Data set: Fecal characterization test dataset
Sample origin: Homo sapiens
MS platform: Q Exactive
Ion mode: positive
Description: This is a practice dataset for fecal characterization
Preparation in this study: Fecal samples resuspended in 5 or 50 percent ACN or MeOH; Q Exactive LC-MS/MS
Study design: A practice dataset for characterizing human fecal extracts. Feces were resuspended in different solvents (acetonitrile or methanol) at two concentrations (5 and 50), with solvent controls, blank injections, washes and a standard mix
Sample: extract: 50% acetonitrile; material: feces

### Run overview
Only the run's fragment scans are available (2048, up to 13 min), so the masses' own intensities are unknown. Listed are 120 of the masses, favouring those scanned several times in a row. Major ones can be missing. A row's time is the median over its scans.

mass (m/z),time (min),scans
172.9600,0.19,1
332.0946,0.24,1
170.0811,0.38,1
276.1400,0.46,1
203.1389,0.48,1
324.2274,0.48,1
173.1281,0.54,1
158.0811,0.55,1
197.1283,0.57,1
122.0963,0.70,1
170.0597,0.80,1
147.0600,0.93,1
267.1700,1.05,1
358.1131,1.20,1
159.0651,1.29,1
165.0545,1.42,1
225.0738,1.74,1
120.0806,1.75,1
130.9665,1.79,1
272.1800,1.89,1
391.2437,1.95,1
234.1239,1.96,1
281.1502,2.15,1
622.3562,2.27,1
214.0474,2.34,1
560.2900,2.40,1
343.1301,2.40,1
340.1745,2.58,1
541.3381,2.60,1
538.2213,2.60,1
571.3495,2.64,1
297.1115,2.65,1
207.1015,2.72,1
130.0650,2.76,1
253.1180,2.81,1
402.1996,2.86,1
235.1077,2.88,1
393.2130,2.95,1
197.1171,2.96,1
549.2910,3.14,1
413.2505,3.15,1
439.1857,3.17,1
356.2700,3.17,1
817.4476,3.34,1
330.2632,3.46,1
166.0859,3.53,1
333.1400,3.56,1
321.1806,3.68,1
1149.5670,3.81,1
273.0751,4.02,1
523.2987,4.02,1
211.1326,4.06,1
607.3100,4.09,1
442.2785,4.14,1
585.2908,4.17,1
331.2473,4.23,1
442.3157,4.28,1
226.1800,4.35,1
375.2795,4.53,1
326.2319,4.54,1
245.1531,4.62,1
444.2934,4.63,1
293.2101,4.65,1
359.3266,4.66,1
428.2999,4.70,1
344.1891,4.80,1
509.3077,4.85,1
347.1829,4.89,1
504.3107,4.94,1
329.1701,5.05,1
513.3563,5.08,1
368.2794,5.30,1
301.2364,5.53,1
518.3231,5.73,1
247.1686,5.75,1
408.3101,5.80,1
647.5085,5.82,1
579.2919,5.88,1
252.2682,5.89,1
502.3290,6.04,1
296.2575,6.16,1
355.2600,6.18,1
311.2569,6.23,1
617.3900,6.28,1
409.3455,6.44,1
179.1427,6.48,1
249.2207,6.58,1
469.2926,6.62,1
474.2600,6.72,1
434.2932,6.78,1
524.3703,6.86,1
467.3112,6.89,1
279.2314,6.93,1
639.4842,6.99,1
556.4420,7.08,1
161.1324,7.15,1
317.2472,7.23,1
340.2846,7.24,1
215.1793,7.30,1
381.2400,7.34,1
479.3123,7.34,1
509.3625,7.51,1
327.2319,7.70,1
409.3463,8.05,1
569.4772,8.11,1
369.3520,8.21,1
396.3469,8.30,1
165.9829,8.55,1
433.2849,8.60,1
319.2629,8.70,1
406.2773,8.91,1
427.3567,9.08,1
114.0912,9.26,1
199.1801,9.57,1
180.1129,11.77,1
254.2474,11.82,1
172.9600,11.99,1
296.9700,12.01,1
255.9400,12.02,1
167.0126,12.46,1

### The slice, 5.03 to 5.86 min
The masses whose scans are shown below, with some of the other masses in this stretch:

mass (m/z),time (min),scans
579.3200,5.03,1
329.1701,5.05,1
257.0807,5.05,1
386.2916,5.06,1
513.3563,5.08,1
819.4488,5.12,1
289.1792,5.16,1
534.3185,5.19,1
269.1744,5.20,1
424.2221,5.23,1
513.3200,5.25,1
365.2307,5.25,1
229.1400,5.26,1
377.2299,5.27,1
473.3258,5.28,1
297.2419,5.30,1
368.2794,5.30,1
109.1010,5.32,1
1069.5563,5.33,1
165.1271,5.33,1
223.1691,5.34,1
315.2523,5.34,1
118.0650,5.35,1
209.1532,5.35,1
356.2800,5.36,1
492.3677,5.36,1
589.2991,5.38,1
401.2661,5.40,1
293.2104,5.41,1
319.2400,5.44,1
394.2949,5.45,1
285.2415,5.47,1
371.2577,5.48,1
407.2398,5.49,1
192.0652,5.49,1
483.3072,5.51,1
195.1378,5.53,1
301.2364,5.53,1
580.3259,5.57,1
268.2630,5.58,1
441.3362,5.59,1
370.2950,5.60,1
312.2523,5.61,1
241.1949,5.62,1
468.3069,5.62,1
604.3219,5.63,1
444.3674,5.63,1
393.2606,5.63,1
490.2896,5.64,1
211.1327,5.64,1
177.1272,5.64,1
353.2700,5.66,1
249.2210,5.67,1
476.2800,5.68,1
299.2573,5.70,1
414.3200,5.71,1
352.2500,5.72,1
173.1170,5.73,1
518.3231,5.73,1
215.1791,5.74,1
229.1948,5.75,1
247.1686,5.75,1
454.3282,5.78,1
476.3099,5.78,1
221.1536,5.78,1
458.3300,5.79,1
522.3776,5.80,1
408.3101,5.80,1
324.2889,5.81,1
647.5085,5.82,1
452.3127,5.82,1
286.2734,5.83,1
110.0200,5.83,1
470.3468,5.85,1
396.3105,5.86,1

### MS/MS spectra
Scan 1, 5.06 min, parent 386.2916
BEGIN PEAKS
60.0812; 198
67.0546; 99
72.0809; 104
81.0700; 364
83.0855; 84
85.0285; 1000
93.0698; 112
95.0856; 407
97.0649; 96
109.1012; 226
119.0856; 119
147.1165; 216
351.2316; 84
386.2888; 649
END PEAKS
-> Level 3: CAR 14:1;O | C21H39NO5 | [M+H]+. The places of the oxygens and of any double bond are not determined.
Peak assignments: 60.0812: C3H10N+; 67.0546: C5H7+; 72.0809: C4H10N+; 81.0700: C6H9+; 83.0855: C6H11+; 85.0285: C4H5O2+; 93.0698: C7H9+; 95.0856: C7H11+; 97.0649: C6H9O+; 109.1012: C8H13+; 119.0856: C9H11+; 147.1165: C11H15+; 386.2888: precursor

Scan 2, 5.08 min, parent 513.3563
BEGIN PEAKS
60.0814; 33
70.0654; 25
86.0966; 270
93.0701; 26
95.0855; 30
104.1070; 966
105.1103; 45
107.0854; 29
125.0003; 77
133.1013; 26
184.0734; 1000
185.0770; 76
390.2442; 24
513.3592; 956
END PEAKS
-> Small ions: 104.1070 C5H14NO+, 86.0966 C5H12N+. Commonly read as 104.1070 (choline), though other structures fit.

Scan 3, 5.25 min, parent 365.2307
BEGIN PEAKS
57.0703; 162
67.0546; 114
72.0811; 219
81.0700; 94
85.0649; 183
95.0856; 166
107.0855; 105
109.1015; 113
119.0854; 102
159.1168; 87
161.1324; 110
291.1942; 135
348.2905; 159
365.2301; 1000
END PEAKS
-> Small ions: 161.1324 C12H17+, 159.1168 C12H15+, 119.0854 C9H11+, 109.1015 C8H13+, 107.0855 C8H11+, 95.0856 C7H11+, 85.0649 C5H9O+, 81.0700 C6H9+, 72.0811 C4H10N+, 67.0546 C5H7+, 57.0703 C4H9+.

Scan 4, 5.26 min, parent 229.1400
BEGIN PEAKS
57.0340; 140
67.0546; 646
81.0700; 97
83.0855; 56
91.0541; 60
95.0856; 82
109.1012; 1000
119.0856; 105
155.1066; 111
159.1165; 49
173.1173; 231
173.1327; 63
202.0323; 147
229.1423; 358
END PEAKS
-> Unknown.

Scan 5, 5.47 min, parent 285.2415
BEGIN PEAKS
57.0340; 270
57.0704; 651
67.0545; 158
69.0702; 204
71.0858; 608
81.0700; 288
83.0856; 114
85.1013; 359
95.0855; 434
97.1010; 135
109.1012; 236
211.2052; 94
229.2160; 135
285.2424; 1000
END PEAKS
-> Tentative composition C17H33O3+. This scan alone may not settle the call. Confidence 0.85.
Peak assignments: 57.0340: C3H5O+; 57.0704: C4H9+; 67.0545: C5H7+; 69.0702: C5H9+; 71.0858: C5H11+; 81.0700: C6H9+; 83.0856: C6H11+; 85.1013: C6H13+; 95.0855: C7H11+ (C10H22O3 lost); 97.1010: C7H13+ (C10H20O3 lost); 109.1012: C8H13+ (C9H20O3 lost); 211.2052: C14H27O+ (C3H6O2 lost); 229.2160: C14H29O2+ (C3H4O lost); 285.2424: precursor

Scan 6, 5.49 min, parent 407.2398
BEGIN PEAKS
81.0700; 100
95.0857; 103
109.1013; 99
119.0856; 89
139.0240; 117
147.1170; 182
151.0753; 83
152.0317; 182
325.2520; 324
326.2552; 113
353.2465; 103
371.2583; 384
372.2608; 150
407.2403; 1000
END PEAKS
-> Small ions: 147.1170 C11H15+, 119.0856 C9H11+, 109.1013 C8H13+, 95.0857 C7H11+, 81.0700 C6H9+.

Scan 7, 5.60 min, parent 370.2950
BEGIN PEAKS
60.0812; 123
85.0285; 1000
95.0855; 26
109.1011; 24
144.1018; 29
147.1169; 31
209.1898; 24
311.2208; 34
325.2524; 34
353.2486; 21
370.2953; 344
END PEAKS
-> CAR 14:1, C21H39NO4, [M+H]+; acylcarnitine by its class-specific fragments. Double-bond position and branching are not determined.
Peak assignments: 60.0812: C3H10N+; 85.0285: C4H5O2+; 370.2953: precursor

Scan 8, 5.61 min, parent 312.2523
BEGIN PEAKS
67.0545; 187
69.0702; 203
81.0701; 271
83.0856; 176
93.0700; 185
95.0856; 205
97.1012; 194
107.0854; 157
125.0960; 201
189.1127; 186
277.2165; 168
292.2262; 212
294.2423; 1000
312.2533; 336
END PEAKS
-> Composition C18H34NO3+; not identified further. Confidence 0.97.
Peak assignments: 67.0545: C5H7+; 69.0702: C5H9+; 81.0701: C6H9+; 83.0856: C6H11+; 93.0700: C7H9+; 95.0856: C7H11+; 97.1012: C7H13+; 107.0854: C8H11+; 125.0960: C8H13O+ (C10H21NO2 lost); 277.2165: C18H29O2+ (H2O + NH3 lost); 294.2423: C18H32NO2+ (H2O lost); 312.2533: precursor

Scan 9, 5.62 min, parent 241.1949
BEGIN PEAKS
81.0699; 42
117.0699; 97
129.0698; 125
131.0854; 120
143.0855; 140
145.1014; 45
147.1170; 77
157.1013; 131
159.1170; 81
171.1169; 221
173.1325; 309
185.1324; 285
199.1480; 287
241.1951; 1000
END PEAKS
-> Composition C18H25+; not identified further. Confidence 0.99.
Peak assignments: 81.0699: C6H9+ (C12H16 lost); 117.0699: C9H9+ (C9H16 lost); 129.0698: C10H9+ (C8H16 lost); 131.0854: C10H11+ (C8H14 lost); 143.0855: C11H11+ (C7H14 lost); 145.1014: C11H13+ (C7H12 lost); 147.1170: C11H15+ (C7H10 lost); 157.1013: C12H13+ (C6H12 lost); 159.1170: C12H15+ (C6H10 lost); 171.1169: C13H15+ (C5H10 lost); 173.1325: C13H17+ (C5H8 lost); 185.1324: C14H17+ (C4H8 lost); 199.1480: C15H19+ (C3H6 lost); 241.1951: precursor

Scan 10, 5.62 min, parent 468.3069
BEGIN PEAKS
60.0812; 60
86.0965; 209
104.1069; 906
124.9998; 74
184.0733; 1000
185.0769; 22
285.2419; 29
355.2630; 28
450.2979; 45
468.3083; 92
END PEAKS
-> LPC 14:0, C22H46NO7P, [M+H]+; lysophosphatidylcholine by its class-specific fragments. Branching and the place of the chain on the backbone are not determined.
Peak assignments: 60.0812: C3H10N+; 86.0965: C5H12N+; 104.1069: C5H14NO+; 124.9998: C2H6O4P+; 184.0733: C5H15NO4P+; 450.2979: C22H45NO6P+ (H2O lost); 468.3083: precursor

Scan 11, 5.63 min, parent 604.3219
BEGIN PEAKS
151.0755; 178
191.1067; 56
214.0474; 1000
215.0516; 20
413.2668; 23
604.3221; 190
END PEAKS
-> Small ions: 151.0755 C9H11O2+. Formula candidates: C31H46N3O9+ 0.16.

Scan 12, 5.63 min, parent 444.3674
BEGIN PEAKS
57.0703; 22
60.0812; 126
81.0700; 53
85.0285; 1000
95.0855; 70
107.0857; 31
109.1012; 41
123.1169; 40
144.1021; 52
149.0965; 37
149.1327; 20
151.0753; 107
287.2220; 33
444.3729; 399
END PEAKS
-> [M+H]+ of CAR 18:0;O, C25H49NO5 (rule-based lipid annotation).
Peak assignments: 60.0812: C3H10N+; 81.0700: C6H9+; 85.0285: C4H5O2+; 95.0855: C7H11+; 109.1012: C8H13+; 123.1169: C9H15+; 144.1021: C7H14NO2+; 151.0753: C9H11O2+; 444.3729: precursor

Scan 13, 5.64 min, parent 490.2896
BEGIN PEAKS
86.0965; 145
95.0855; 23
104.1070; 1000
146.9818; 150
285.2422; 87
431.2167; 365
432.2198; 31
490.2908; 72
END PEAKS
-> Comes out with scan 10, and the two masses fit one molecule, C22H46NO7P, as [M+H]+ there and [M+Na]+ here. [M+Na]+ of LPC 14:0, C22H46NO7P; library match, given at the level the spectrum supports. Branching and the place of the chain on the backbone are not determined. (lysophosphatidylcholine).
Peak assignments: 86.0965: C5H12N+; 104.1070: C5H14NO+; 146.9818: C2H5NaO4P+; 285.2422: C17H33O3+; 431.2167: C19H37NaO7P+ (C3H9N lost); 490.2908: precursor

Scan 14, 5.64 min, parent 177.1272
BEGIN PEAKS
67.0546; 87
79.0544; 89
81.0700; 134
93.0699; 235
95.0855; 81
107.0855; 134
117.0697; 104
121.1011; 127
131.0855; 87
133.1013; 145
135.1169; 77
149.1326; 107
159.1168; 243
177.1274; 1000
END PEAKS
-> Composition C12H17O+; not identified further. May be an in-source fragment. Confidence 1.00.
Peak assignments: 67.0546: C5H7+ (C7H10O lost); 79.0544: C6H7+ (C6H10O lost); 81.0700: C6H9+ (C6H8O lost); 93.0699: C7H9+ (C5H8O lost); 95.0855: C7H11+ (C5H6O lost); 107.0855: C8H11+ (C4H6O lost); 117.0697: C9H9+ (C3H8O lost); 121.1011: C9H13+ (C3H4O lost); 131.0855: C10H11+ (C2H6O lost); 133.1013: C10H13+ (C2H4O lost); 135.1169: C10H15+ (C2H2O lost); 149.1326: C11H17+ (CO lost); 159.1168: C12H15+ (H2O lost); 177.1274: precursor

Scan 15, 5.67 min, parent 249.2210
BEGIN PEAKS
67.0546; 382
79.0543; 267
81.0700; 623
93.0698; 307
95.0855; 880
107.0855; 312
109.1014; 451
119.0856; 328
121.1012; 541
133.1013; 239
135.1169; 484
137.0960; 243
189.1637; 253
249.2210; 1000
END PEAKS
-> Composition C17H29O+; not identified further. Confidence 1.00.
Peak assignments: 67.0546: C5H7+ (C12H22O lost); 79.0543: C6H7+ (C11H22O lost); 81.0700: C6H9+ (C11H20O lost); 93.0698: C7H9+ (C10H20O lost); 95.0855: C7H11+ (C10H18O lost); 107.0855: C8H11+ (C9H18O lost); 109.1014: C8H13+ (C9H16O lost); 119.0856: C9H11+ (C8H18O lost); 121.1012: C9H13+ (C8H16O lost); 133.1013: C10H13+ (C7H16O lost); 135.1169: C10H15+ (C7H14O lost); 137.0960: C9H13O+ (C8H16 lost); 189.1637: C14H21+ (C3H8O lost); 249.2210: precursor

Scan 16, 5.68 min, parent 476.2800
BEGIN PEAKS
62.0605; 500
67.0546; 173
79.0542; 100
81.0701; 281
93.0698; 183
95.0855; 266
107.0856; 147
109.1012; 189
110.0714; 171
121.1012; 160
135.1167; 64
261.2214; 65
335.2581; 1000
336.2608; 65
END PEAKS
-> Small ions: 135.1167 C10H15+, 121.1012 C9H13+, 110.0714 C5H8N3+, 109.1012 C8H13+, 107.0856 C8H11+, 95.0855 C7H11+, 93.0698 C7H9+, 81.0701 C6H9+, 79.0542 C6H7+, 67.0546 C5H7+, 62.0605 C2H8NO+. Commonly read as 110.0714 (histidine immonium), though other structures fit. Formula candidates: C30H38NO4+ 0.30.

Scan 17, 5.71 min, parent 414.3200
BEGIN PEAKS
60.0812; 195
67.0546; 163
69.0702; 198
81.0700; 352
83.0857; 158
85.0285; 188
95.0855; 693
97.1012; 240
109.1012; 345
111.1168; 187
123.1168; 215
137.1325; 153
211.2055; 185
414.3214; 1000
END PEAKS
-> Composition C23H44NO5+; not identified further. Confidence 1.00.
Peak assignments: 60.0812: C3H10N+; 67.0546: C5H7+; 69.0702: C5H9+; 81.0700: C6H9+; 83.0857: C6H11+; 85.0285: C4H5O2+; 95.0855: C7H11+; 97.1012: C7H13+; 109.1012: C8H13+; 111.1168: C8H15+; 123.1168: C9H15+; 137.1325: C10H17+; 211.2055: C14H27O+; 414.3214: precursor

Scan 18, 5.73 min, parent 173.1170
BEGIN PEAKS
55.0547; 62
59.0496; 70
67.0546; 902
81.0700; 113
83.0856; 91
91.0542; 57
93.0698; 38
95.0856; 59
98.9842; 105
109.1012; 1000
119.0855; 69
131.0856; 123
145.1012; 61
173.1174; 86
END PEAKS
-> Composition C9H17O3+; not identified further. Confidence 1.00.
Peak assignments: 55.0547: C4H7+ (C5H10O3 lost); 59.0496: C3H7O+ (C6H10O2 lost); 67.0546: C5H7+ (C4H10O3 lost); 81.0700: C6H9+ (C3H8O3 lost); 83.0856: C6H11+ (C3H6O3 lost); 91.0542: C7H7+; 95.0856: C7H11+ (C2H6O3 lost); 109.1012: C8H13+ (CH2O2 + H2O lost); 119.0855: C9H11+ (3 H2O lost); 173.1174: precursor

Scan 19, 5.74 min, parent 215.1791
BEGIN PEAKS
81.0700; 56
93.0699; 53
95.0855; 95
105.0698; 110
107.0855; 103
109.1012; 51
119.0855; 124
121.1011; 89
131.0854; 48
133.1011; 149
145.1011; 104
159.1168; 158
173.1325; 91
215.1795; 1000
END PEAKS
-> Composition C16H23+; not identified further. Confidence 1.00.
Peak assignments: 81.0700: C6H9+ (C10H14 lost); 93.0699: C7H9+ (C9H14 lost); 95.0855: C7H11+ (C9H12 lost); 105.0698: C8H9+ (C8H14 lost); 107.0855: C8H11+ (C8H12 lost); 109.1012: C8H13+ (C8H10 lost); 119.0855: C9H11+ (C7H12 lost); 121.1011: C9H13+ (C7H10 lost); 131.0854: C10H11+ (C6H12 lost); 133.1011: C10H13+ (C6H10 lost); 145.1011: C11H13+ (C5H10 lost); 159.1168: C12H15+ (C4H8 lost); 173.1325: C13H17+ (C3H6 lost); 215.1795: precursor

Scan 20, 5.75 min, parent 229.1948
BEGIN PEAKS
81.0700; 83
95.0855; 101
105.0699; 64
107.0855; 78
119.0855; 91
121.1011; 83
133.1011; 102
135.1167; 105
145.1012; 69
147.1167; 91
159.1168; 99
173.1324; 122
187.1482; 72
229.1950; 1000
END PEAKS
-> Composition C17H25+; not identified further. Confidence 0.99.
Peak assignments: 81.0700: C6H9+ (C11H16 lost); 95.0855: C7H11+ (C10H14 lost); 105.0699: C8H9+ (C9H16 lost); 107.0855: C8H11+ (C9H14 lost); 119.0855: C9H11+ (C8H14 lost); 121.1011: C9H13+ (C8H12 lost); 133.1011: C10H13+ (C7H12 lost); 135.1167: C10H15+ (C7H10 lost); 145.1012: C11H13+ (C6H12 lost); 147.1167: C11H15+ (C6H10 lost); 159.1168: C12H15+ (C5H10 lost); 173.1324: C13H17+ (C4H8 lost); 187.1482: C14H19+ (C3H6 lost); 229.1950: precursor

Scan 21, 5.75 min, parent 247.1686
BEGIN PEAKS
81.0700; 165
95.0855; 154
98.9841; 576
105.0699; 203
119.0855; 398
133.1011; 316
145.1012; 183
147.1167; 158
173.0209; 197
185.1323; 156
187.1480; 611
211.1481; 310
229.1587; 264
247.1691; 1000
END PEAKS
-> Composition C16H23O2+; not identified further. May be an in-source fragment. Confidence 1.00.
Peak assignments: 81.0700: C6H9+ (C10H14O2 lost); 95.0855: C7H11+ (C9H12O2 lost); 105.0699: C8H9+ (C8H14O2 lost); 119.0855: C9H11+ (C7H12O2 lost); 133.1011: C10H13+ (C6H10O2 lost); 145.1012: C11H13+ (C5H10O2 lost); 147.1167: C11H15+ (C5H8O2 lost); 185.1323: C14H17+ (C2H6O2 lost); 187.1480: C14H19+ (C2H4O2 lost); 211.1481: C16H19+ (2 H2O lost); 229.1587: C16H21O+ (H2O lost); 247.1691: precursor

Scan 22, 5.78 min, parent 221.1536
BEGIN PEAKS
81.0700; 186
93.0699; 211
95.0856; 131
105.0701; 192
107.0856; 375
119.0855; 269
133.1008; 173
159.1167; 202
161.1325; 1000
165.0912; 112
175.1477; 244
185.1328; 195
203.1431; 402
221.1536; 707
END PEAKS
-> Ion C14H21O2+, likely [M+H]+ of C14H20O2; structure open. Confidence 0.86.
Peak assignments: 81.0700: C6H9+ (C8H12O2 lost); 93.0699: C7H9+ (C7H12O2 lost); 95.0856: C7H11+ (C7H10O2 lost); 105.0701: C8H9+ (C6H12O2 lost); 107.0856: C8H11+ (C6H10O2 lost); 119.0855: C9H11+ (C5H10O2 lost); 133.1008: C10H13+ (C4H8O2 lost); 159.1167: C12H15+ (C2H6O2 lost); 161.1325: C12H17+ (C2H4O2 lost); 165.0912: C10H13O2+ (C4H8 lost); 175.1477: C13H19+ (CH2O2 lost); 185.1328: C14H17+ (2 H2O lost); 203.1431: C14H19O+ (H2O lost); 221.1536: precursor

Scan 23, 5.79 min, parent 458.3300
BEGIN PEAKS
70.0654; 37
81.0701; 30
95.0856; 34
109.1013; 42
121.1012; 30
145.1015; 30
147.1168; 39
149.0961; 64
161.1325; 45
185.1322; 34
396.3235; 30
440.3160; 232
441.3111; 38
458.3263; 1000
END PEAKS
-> Small ions: 161.1325 C12H17+, 149.0961 C10H13O+, 147.1168 C11H15+, 145.1015 C11H13+, 121.1012 C9H13+, 109.1013 C8H13+, 95.0856 C7H11+, 81.0701 C6H9+, 70.0654 C4H8N+. Commonly read as 70.0654 (proline immonium), though other structures fit.

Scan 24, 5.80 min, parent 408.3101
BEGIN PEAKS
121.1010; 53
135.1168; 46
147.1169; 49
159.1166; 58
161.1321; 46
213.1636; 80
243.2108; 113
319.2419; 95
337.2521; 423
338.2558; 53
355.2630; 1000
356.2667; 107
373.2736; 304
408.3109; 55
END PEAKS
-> [M+NH4]+ of C24H38O4; a weak lead is 7alpha-hydroxy-3-oxo-5beta-cholan-24-oate, CC(CCC(=O)O)C1CCC2C3C(O)CC4CC(=O)CCC4(C)C3CCC12C or something close to it. Confidence 0.68. Likely class: Steroids and steroid derivatives.
Peak assignments: 121.1010: C9H13+; 135.1168: C10H15+; 147.1169: C11H15+; 159.1166: C12H15+; 161.1321: C12H17+; 213.1636: C16H21+; 243.2108: C18H27+ (C6H15NO4 lost); 319.2419: C24H31+; 337.2521: C24H33O+; 355.2630: C24H35O2+ (2 H2O + NH3 lost); 373.2736: C24H37O3+ (H2O + NH3 lost); 408.3109: precursor

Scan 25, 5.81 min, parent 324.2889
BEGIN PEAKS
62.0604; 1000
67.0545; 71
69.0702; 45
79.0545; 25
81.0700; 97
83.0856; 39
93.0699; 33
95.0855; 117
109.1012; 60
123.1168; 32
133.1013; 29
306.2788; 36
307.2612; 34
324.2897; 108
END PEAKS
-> Lipid NAE 18:2 (C20H37NO2, [M+H]+); chains and positions are not fixed. Confidence 0.95.
Peak assignments: 62.0604: C2H8NO+; 67.0545: C5H7+; 69.0702: C5H9+; 81.0700: C6H9+; 95.0855: C7H11+; 109.1012: C8H13+; 324.2897: precursor

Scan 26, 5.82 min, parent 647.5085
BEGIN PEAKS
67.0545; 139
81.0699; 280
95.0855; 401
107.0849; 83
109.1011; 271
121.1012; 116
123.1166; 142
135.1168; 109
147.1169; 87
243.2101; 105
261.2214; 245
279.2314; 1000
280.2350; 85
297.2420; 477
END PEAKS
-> Formula candidates: C36H71O9+ 0.86. Top candidate: [M+H]+ of C36H70O9. Assuming C36H71O9+: peaks explained: 297.2420 C18H33O3+, 279.2314 C18H31O2+, 261.2214 C18H29O+, 243.2101 C18H27+, 147.1169 C11H15+, 135.1168 C10H15+, 123.1166 C9H15+, 121.1012 C9H13+, 109.1011 C8H13+, 107.0849 C8H11+, 95.0855 C7H11+, 81.0699 C6H9+, 67.0545 C5H7+.

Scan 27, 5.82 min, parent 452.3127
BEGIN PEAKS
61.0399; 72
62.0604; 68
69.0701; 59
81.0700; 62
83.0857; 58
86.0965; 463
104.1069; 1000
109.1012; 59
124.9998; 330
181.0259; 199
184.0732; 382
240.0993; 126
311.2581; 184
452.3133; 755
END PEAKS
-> Ion C22H47NO6P+, likely [M+H]+ of C22H46NO6P; structure open. Confidence 0.97. Likely class: Glycerophospholipids.
Peak assignments: 62.0604: C2H8NO+; 69.0701: C5H9+; 81.0700: C6H9+; 83.0857: C6H11+; 86.0965: C5H12N+; 104.1069: C5H14NO+; 109.1012: C8H13+; 124.9998: C2H6O4P+; 181.0259: C5H10O5P+; 184.0732: C5H15NO4P+; 240.0993: C8H19NO5P+; 311.2581: C19H35O3+; 452.3133: precursor

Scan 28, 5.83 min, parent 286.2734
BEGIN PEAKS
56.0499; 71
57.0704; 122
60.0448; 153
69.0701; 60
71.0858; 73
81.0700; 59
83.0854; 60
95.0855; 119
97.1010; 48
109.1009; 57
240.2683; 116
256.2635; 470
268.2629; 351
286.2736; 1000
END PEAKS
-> Composition C17H36NO2+; not identified further. Confidence 1.00. Likely class: Organooxygen compounds.
Peak assignments: 56.0499: C3H6N+; 57.0704: C4H9+; 60.0448: C2H6NO+; 69.0701: C5H9+; 71.0858: C5H11+; 81.0700: C6H9+; 83.0854: C6H11+; 95.0855: C7H11+; 97.1010: C7H13+ (C10H23NO2 lost); 109.1009: C8H13+; 240.2683: C16H34N+ (CH2O2 lost); 256.2635: C16H34NO+ (CH2O lost); 268.2629: C17H34NO+ (H2O lost); 286.2736: precursor

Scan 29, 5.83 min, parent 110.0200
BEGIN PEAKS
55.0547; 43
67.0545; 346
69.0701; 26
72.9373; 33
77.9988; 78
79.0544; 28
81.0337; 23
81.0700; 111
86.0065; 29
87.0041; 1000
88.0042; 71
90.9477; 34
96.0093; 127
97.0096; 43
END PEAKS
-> No confident match or formula.

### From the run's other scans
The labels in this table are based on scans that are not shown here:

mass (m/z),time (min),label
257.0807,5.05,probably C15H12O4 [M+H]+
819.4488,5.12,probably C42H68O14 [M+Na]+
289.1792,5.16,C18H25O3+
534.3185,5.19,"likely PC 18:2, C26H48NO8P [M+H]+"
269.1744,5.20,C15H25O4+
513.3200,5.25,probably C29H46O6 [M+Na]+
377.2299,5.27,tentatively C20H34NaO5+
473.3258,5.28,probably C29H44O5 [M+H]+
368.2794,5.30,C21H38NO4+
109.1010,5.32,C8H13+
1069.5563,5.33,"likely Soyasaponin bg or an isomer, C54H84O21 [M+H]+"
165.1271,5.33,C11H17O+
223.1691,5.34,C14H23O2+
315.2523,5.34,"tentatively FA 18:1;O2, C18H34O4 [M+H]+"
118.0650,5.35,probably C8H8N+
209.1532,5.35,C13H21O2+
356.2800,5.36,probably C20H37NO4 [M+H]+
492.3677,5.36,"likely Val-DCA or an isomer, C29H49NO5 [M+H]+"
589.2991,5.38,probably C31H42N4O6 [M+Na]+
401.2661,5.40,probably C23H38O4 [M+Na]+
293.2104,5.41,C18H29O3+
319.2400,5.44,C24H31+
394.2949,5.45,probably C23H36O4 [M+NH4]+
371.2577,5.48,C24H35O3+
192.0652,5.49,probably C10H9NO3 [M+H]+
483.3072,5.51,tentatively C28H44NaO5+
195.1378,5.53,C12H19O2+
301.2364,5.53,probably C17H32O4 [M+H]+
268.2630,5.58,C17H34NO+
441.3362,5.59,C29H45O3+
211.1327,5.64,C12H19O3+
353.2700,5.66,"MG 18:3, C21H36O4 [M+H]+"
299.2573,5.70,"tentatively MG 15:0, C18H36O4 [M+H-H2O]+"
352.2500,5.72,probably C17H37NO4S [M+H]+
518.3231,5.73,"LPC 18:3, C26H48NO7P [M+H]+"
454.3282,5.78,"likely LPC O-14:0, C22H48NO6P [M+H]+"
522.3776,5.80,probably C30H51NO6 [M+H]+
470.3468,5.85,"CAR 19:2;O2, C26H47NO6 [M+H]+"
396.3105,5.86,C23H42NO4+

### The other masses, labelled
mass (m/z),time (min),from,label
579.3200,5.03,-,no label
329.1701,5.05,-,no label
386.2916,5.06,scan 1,"CAR 14:1;O, C21H39NO5 [M+H]+"
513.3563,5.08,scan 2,no label
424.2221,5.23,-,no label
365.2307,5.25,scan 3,no label
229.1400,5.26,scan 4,no label
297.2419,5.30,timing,probably [M+H-H2O]+ of the molecule that gives 315.2523 (tentatively FA 18:1;O2)
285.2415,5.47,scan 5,tentatively C17H33O3+
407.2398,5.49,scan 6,no label
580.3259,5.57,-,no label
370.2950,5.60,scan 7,"CAR 14:1, C21H39NO4 [M+H]+"
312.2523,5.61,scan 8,C18H34NO3+
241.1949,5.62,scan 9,C18H25+
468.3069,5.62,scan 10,"LPC 14:0, C22H46NO7P [M+H]+"
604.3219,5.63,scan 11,no label
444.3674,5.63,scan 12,"CAR 18:0;O, C25H49NO5 [M+H]+"
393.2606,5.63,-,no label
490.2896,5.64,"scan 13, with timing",probably [M+Na]+ of the molecule that gives 468.3069 (LPC 14:0)
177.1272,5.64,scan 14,C12H17O+
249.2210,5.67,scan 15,C17H29O+
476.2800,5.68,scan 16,no label
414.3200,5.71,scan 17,C23H44NO5+
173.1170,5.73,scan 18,C9H17O3+
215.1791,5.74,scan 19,C16H23+
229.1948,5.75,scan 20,C17H25+
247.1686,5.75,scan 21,C16H23O2+
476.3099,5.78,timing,probably [M+Na]+ of the molecule that gives 454.3282 (likely LPC O-14:0)
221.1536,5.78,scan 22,probably C14H20O2 [M+H]+
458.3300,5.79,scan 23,no label
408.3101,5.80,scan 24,"tentatively 7alpha-hydroxy-3-oxo-5beta-cholan-24-oate or an isomer, C24H38O4 [M+NH4]+"
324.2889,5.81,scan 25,"NAE 18:2, C20H37NO2 [M+H]+"
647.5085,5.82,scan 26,no label
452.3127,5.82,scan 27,probably C22H46NO6P [M+H]+
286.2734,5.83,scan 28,C17H36NO2+
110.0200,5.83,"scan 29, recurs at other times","no label (perhaps background, or a peak's tail)"

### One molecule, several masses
- At 5.34 min, 2 masses probably come from one molecule, tentatively FA 18:1;O2 (C18H34O4): 315.2523 [M+H]+ and 297.2419 [M+H-H2O]+.
- At 5.62 min, 2 masses probably come from one molecule, LPC 14:0 (C22H46NO7P): 468.3069 [M+H]+ and 490.2896 [M+Na]+.
- At 5.78 min, 2 masses probably come from one molecule, likely LPC O-14:0 (C22H48NO6P): 454.3282 [M+H]+ and 476.3099 [M+Na]+.